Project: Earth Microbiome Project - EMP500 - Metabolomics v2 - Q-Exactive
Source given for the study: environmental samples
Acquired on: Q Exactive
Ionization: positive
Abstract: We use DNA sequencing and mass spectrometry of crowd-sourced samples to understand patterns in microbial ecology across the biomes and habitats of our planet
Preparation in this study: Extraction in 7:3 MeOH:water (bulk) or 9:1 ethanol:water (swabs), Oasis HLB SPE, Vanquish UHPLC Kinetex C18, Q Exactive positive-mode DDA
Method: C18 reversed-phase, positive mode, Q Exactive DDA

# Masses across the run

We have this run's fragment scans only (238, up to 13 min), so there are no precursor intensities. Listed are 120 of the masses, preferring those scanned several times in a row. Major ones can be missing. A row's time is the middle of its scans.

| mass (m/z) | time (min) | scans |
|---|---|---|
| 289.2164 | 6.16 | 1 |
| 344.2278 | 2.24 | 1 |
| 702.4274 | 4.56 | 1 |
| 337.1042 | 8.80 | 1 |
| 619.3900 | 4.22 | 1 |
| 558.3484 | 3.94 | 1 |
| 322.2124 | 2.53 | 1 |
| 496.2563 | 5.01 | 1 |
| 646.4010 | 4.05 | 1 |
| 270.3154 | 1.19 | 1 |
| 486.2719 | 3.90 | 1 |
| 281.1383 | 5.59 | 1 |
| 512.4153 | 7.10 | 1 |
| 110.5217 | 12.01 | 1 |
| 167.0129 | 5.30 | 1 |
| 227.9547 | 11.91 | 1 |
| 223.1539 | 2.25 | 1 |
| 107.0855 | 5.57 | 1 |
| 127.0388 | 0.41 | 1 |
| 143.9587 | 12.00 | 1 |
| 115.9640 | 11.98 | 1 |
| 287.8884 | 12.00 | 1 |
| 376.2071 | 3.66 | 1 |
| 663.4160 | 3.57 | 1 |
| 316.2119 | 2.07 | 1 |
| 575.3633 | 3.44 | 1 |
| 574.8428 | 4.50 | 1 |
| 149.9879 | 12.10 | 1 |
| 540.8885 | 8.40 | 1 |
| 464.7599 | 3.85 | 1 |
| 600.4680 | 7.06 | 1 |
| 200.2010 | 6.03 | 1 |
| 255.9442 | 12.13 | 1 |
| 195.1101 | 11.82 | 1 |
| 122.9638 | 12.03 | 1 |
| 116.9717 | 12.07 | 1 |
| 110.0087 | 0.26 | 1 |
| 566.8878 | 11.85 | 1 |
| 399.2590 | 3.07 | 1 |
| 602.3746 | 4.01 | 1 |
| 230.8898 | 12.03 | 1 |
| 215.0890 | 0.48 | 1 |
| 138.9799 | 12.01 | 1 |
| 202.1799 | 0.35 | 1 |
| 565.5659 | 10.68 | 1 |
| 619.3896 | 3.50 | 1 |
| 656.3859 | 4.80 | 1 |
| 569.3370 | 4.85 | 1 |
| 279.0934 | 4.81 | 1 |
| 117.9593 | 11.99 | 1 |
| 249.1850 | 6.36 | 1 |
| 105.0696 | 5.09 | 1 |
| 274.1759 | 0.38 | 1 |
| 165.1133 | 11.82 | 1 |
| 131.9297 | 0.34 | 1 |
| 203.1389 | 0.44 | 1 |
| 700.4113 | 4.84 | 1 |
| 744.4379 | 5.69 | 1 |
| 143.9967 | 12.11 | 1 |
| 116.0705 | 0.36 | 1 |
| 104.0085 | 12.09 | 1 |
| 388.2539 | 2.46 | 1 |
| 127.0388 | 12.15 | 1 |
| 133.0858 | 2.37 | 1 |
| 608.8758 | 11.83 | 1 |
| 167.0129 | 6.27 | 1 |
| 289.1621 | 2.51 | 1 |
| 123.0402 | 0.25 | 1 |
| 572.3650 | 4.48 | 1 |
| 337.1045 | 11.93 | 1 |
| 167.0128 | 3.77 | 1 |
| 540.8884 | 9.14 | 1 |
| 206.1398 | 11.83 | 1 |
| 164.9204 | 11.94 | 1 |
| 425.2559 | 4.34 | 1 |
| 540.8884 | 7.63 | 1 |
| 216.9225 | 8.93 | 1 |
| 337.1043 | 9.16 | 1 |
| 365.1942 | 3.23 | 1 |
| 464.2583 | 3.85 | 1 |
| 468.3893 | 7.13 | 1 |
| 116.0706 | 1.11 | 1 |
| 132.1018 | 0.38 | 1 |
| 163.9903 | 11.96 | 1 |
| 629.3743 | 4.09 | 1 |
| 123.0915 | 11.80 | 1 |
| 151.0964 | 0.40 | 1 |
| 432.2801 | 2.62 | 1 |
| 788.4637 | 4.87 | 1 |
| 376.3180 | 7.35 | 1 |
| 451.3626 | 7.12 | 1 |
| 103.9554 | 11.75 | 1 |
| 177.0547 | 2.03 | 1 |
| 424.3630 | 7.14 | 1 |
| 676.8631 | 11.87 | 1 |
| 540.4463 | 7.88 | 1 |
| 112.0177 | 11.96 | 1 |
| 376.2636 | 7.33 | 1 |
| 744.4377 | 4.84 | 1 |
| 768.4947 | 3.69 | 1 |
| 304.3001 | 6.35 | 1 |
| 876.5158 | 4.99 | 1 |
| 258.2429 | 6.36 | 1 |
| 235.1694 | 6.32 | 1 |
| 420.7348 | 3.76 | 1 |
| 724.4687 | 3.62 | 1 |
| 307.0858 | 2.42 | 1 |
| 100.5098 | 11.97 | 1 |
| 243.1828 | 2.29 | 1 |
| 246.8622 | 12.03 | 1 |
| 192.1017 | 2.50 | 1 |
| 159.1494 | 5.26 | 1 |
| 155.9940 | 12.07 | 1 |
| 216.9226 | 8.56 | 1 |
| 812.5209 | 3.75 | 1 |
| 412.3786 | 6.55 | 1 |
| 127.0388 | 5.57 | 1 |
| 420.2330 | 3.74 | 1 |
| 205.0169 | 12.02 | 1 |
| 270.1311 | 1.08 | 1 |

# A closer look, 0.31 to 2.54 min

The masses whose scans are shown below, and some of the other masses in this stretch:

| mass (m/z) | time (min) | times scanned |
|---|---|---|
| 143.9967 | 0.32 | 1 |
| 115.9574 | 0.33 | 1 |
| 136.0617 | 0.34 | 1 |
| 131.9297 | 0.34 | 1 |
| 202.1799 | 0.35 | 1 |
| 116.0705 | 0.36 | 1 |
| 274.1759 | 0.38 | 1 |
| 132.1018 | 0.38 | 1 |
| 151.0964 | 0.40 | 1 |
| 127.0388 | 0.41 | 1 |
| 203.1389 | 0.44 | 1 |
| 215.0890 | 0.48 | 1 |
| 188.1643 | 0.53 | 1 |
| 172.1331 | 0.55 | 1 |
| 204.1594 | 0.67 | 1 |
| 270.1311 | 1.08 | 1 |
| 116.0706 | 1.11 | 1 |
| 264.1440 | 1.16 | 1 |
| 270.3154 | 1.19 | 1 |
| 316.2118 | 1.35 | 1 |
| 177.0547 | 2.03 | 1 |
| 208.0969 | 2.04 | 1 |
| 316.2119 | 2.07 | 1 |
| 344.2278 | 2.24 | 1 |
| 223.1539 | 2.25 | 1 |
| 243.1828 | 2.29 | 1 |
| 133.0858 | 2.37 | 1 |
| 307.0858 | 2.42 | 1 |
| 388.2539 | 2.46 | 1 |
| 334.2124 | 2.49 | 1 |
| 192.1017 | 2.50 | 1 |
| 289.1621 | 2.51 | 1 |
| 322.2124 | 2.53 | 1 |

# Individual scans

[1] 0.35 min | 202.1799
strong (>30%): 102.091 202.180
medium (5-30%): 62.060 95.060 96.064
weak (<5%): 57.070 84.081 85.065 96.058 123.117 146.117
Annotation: [M+H]+ of C11H23NO2, probably 4-Hydroxy-1-(2-hydroxyethyl)-2,2,6,6-tetramethylpiperidine, CC1(C)CC(O)CC(C)(C)N1CCO. Class: Piperidines.
Ranked candidates for C11H23NO2 [M+H]+: 4-Hydroxy-1-(2-hydroxyethyl)-2,2,6,6-tetramethylpiperidine, CC1(C)CC(O)CC(C)(C)N1CCO 77%; 1-(2-hydroxyethyl)-2,2,5,6-tetramethylpiperidin-4-ol, CC1C(O)CC(C)(C)N(CCO)C1C 4%; 1-(2-hydroxyethyl)-2,2,5,5-tetramethylpiperidin-4-ol, CC1(C)CN(CCO)C(C)(C)CC1O 4%; something else 15%
Assigned peaks: 202.180: precursor; 146.117: C7H16NO2+ (C4H8 lost); 123.117: C9H15+; 102.091: C5H12NO+; 85.065: C5H9O+; 62.060: C2H8NO+

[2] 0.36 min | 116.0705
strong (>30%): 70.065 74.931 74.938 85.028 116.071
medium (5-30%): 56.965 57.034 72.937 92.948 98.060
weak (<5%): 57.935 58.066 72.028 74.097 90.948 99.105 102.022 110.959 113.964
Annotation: Ion C5H10NO2+, likely [M+H]+ of C5H9NO2; structure open.

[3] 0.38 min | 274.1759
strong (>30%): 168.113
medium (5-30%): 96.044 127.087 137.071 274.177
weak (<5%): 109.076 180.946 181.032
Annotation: Ranked ion formulas (unconfirmed): C12H24N3O4+, score 0.81. The first would be C12H23N3O4 as [M+H]+. Under C12H24N3O4+: assigned product ions: 168.113 C8H14N3O+, 137.071 C7H9N2O+, 127.087 C6H11N2O+, 96.044 C5H6NO+.

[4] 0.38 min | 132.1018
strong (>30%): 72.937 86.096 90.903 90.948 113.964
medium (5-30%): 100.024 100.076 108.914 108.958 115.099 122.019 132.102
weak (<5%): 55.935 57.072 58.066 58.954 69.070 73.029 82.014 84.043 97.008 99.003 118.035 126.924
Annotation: The ion is C6H14NO2+. Much of the strong signal is not assigned to this ion.

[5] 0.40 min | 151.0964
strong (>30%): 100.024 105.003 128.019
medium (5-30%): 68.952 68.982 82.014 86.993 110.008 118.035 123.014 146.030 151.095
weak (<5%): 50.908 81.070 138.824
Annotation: The ion is C6H15O4+. Much of the strong signal is not assigned to this ion.

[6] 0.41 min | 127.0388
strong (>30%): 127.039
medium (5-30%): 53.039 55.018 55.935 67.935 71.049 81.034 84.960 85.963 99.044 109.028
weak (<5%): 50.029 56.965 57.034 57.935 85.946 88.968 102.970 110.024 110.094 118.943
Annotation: The ion is C6H7O3+. A better scan would help confirm this.

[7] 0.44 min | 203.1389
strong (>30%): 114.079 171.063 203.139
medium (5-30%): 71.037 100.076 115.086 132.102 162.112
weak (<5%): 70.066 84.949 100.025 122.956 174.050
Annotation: Ion formula probably C9H19N2O3+.
Assigned peaks: 203.139: precursor; 162.112: C7H16NO3+ (C2H3N lost); 132.102: C6H14NO2+ (C3H5NO lost); 115.086: C5H11N2O+ (C4H8O2 lost); 100.076: C5H10NO+; 70.066: C4H8N+

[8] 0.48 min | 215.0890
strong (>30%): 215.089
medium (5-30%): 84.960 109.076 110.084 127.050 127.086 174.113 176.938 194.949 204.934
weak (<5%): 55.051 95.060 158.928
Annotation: Likely inorganic or metal-containing ion. A better scan would help confirm this.

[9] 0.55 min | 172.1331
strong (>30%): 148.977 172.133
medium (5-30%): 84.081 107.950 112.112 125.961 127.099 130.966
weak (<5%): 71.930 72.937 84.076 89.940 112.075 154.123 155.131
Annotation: The ion is C9H18NO2+.

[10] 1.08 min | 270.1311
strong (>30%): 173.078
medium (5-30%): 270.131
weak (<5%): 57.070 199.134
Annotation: Ion formula probably C11H21NNaO5+. Class: Carboxylic acids and derivatives.
Assigned peaks: 270.131: precursor; 173.078: C6H14NaO4+ (C5H7NO lost)

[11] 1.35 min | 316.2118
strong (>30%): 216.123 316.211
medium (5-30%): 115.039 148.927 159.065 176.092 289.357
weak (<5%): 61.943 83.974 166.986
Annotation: [M+H]+ of C16H29NO5; best candidate, uncertain: COC(=O)CCC(=O)OCCN1C(C)(C)CC(O)CC1(C)C.
Ranked candidates for C16H29NO5 [M+H]+: COC(=O)CCC(=O)OCCN1C(C)(C)CC(O)CC1(C)C 63%; C=C(CC(=O)OC)OOCCN1C(C)(C)CC(O)CC1(C)C 6%; COC(=O)CCC(=O)OCCN1C(C)(C)CCC(O)C1(C)C 3%; something else 28%
Assigned peaks: 316.211: precursor; 216.123: C10H18NO4+; 176.092: C7H14NO4+; 159.065: C7H11O4+; 115.039: C5H7O3+

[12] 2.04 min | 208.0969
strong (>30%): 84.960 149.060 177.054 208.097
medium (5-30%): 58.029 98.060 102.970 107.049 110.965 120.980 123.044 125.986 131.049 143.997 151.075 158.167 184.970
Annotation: Ion formula probably C11H14NO3+.
Assigned peaks: 208.097: precursor; 177.054: C10H9O3+ (CH5N lost); 151.075: C9H11O2+ (C2H3NO lost); 149.060: C9H9O2+ (C2H5NO lost); 131.049: C9H7O+ (C2H7NO2 lost); 123.044: C7H7O2+ (C4H7NO lost); 107.049: C7H7O+; 98.060: C5H8NO+; 58.029: C2H4NO+

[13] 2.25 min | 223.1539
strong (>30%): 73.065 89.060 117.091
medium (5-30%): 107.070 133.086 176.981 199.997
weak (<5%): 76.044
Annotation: [M+H]+ of C10H22O5, probably 3,6,9,12-Tetraoxatetradecan-1-ol, CCOCCOCCOCCOCCO. Class: Organooxygen compounds.
Ranked candidates for C10H22O5 [M+H]+: 3,6,9,12-Tetraoxatetradecan-1-ol, CCOCCOCCOCCOCCO 80%; something else 20%
Assigned peaks: 133.086: C6H13O3+ (C4H10O2 lost); 117.091: C6H13O2+; 107.070: C4H11O3+; 89.060: C4H9O2+; 73.065: C4H9O+

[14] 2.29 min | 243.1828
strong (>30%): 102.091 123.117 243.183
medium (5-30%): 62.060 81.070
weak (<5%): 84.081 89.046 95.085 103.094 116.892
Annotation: Small ions: 123.117 C9H15+, 102.091 C5H12NO+, 81.070 C6H9+, 62.060 C2H8NO+.

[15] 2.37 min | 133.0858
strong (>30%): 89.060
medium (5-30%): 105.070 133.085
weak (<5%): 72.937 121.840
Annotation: Ion C6H13O3+, likely [M+H]+ of C6H12O3; structure open.
Ranked candidates for C6H12O3 [M+H]+: Paraldehyde, CC1OC(C)OC(C)O1 41%; something else 59%
Assigned peaks: 133.085: precursor; 89.060: C4H9O2+ (C2H4O lost)

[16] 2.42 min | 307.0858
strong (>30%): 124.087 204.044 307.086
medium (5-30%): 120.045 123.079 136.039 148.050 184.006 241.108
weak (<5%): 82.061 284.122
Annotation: [M+H]+ of C13H14N4O3S, probably Cc1cc(C)nc(NS(=O)(=O)c2ccc(NC=O)cc2)n1. Class: Benzene and substituted derivatives.
Ranked candidates for C13H14N4O3S [M+H]+: Cc1cc(C)nc(NS(=O)(=O)c2ccc(NC=O)cc2)n1 72%; something else 28%
Assigned peaks: 307.086: precursor; 241.108: C13H13N4O+ (H2O2S lost); 204.044: C6H10N3O3S+; 184.006: C7H6NO3S+; 148.050: C7H6N3O+; 136.039: C7H6NO2+; 124.087: C6H10N3+; 123.079: C6H9N3+•; 120.045: C7H6NO+

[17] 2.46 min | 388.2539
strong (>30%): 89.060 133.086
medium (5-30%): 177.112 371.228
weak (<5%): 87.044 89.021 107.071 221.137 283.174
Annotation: [M+NH4]+ of C16H34O9, probably Octaethylene glycol, OCCOCCOCCOCCOCCOCCOCCOCCO. Class: Organooxygen compounds.
Ranked candidates for C16H34O9 [M+NH4]+: Octaethylene glycol, OCCOCCOCCOCCOCCOCCOCCOCCO 90%; something else 10%
Assigned peaks: 371.228: C16H35O9+ (NH3 lost); 177.112: C8H17O4+; 133.086: C6H13O3+; 89.060: C4H9O2+; 87.044: C4H7O2+

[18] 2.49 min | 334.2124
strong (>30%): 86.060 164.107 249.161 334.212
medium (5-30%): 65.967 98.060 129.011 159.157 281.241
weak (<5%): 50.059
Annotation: Ion C18H28N3O3+, likely [M+H]+ of C18H27N3O3; structure open.
Assigned peaks: 334.212: precursor; 164.107: C10H14NO+; 98.060: C5H8NO+; 86.060: C4H8NO+

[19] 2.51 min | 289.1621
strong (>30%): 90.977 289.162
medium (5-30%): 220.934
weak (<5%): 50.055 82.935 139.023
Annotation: The ion is C12H26NaO6+. Another ion of the same compound would help confirm this.

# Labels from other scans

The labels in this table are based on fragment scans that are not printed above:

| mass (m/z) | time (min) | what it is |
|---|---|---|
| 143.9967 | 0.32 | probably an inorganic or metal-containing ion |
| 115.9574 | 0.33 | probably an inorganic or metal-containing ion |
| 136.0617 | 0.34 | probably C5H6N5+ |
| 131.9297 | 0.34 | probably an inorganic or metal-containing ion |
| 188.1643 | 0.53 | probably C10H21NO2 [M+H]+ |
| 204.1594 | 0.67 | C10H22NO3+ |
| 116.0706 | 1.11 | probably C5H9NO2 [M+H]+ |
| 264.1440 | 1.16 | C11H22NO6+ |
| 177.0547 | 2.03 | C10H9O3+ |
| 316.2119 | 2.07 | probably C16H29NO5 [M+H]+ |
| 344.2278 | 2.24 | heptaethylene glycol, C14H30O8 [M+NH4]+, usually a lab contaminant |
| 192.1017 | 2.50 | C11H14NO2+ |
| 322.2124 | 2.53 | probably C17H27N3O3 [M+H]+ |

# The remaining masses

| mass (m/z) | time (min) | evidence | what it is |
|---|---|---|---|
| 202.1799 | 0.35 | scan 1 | likely 4-Hydroxy-1-(2-hydroxyethyl)-2,2,6,6-tetramethylpiperidine, C11H23NO2 [M+H]+, usually a lab contaminant |
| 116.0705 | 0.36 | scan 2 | probably C5H9NO2 [M+H]+ |
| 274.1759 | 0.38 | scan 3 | unknown |
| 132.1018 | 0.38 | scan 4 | probably C6H14NO2+ (the spectrum may be mixed) |
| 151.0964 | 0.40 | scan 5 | probably C6H15O4+ (the spectrum may be mixed) |
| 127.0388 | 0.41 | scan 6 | probably C6H7O3+ |
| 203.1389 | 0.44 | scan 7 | tentatively C9H19N2O3+ |
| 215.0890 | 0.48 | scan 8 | probably an inorganic or metal-containing ion |
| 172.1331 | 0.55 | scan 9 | probably C9H18NO2+ |
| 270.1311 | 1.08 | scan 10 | tentatively C11H21NNaO5+ |
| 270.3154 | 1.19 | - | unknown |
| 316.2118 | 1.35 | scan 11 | tentatively COC(=O)CCC(=O)OCCN1C(C)(C)CC(O)CC1(C)C, C16H29NO5 [M+H]+, usually a lab contaminant |
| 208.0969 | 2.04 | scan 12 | tentatively C11H14NO3+ |
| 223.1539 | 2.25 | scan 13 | likely 3,6,9,12-Tetraoxatetradecan-1-ol, C10H22O5 [M+H]+, usually a lab contaminant |
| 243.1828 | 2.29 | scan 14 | unknown |
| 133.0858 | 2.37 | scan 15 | probably C6H12O3 [M+H]+ |
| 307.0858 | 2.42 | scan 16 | likely Cc1cc(C)nc(NS(=O)(=O)c2ccc(NC=O)cc2)n1, C13H14N4O3S [M+H]+ |
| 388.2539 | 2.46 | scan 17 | likely Octaethylene glycol, C16H34O9 [M+NH4]+, usually a lab contaminant |
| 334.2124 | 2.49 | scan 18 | probably C18H27N3O3 [M+H]+ |
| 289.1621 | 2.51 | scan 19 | probably C12H26NaO6+ |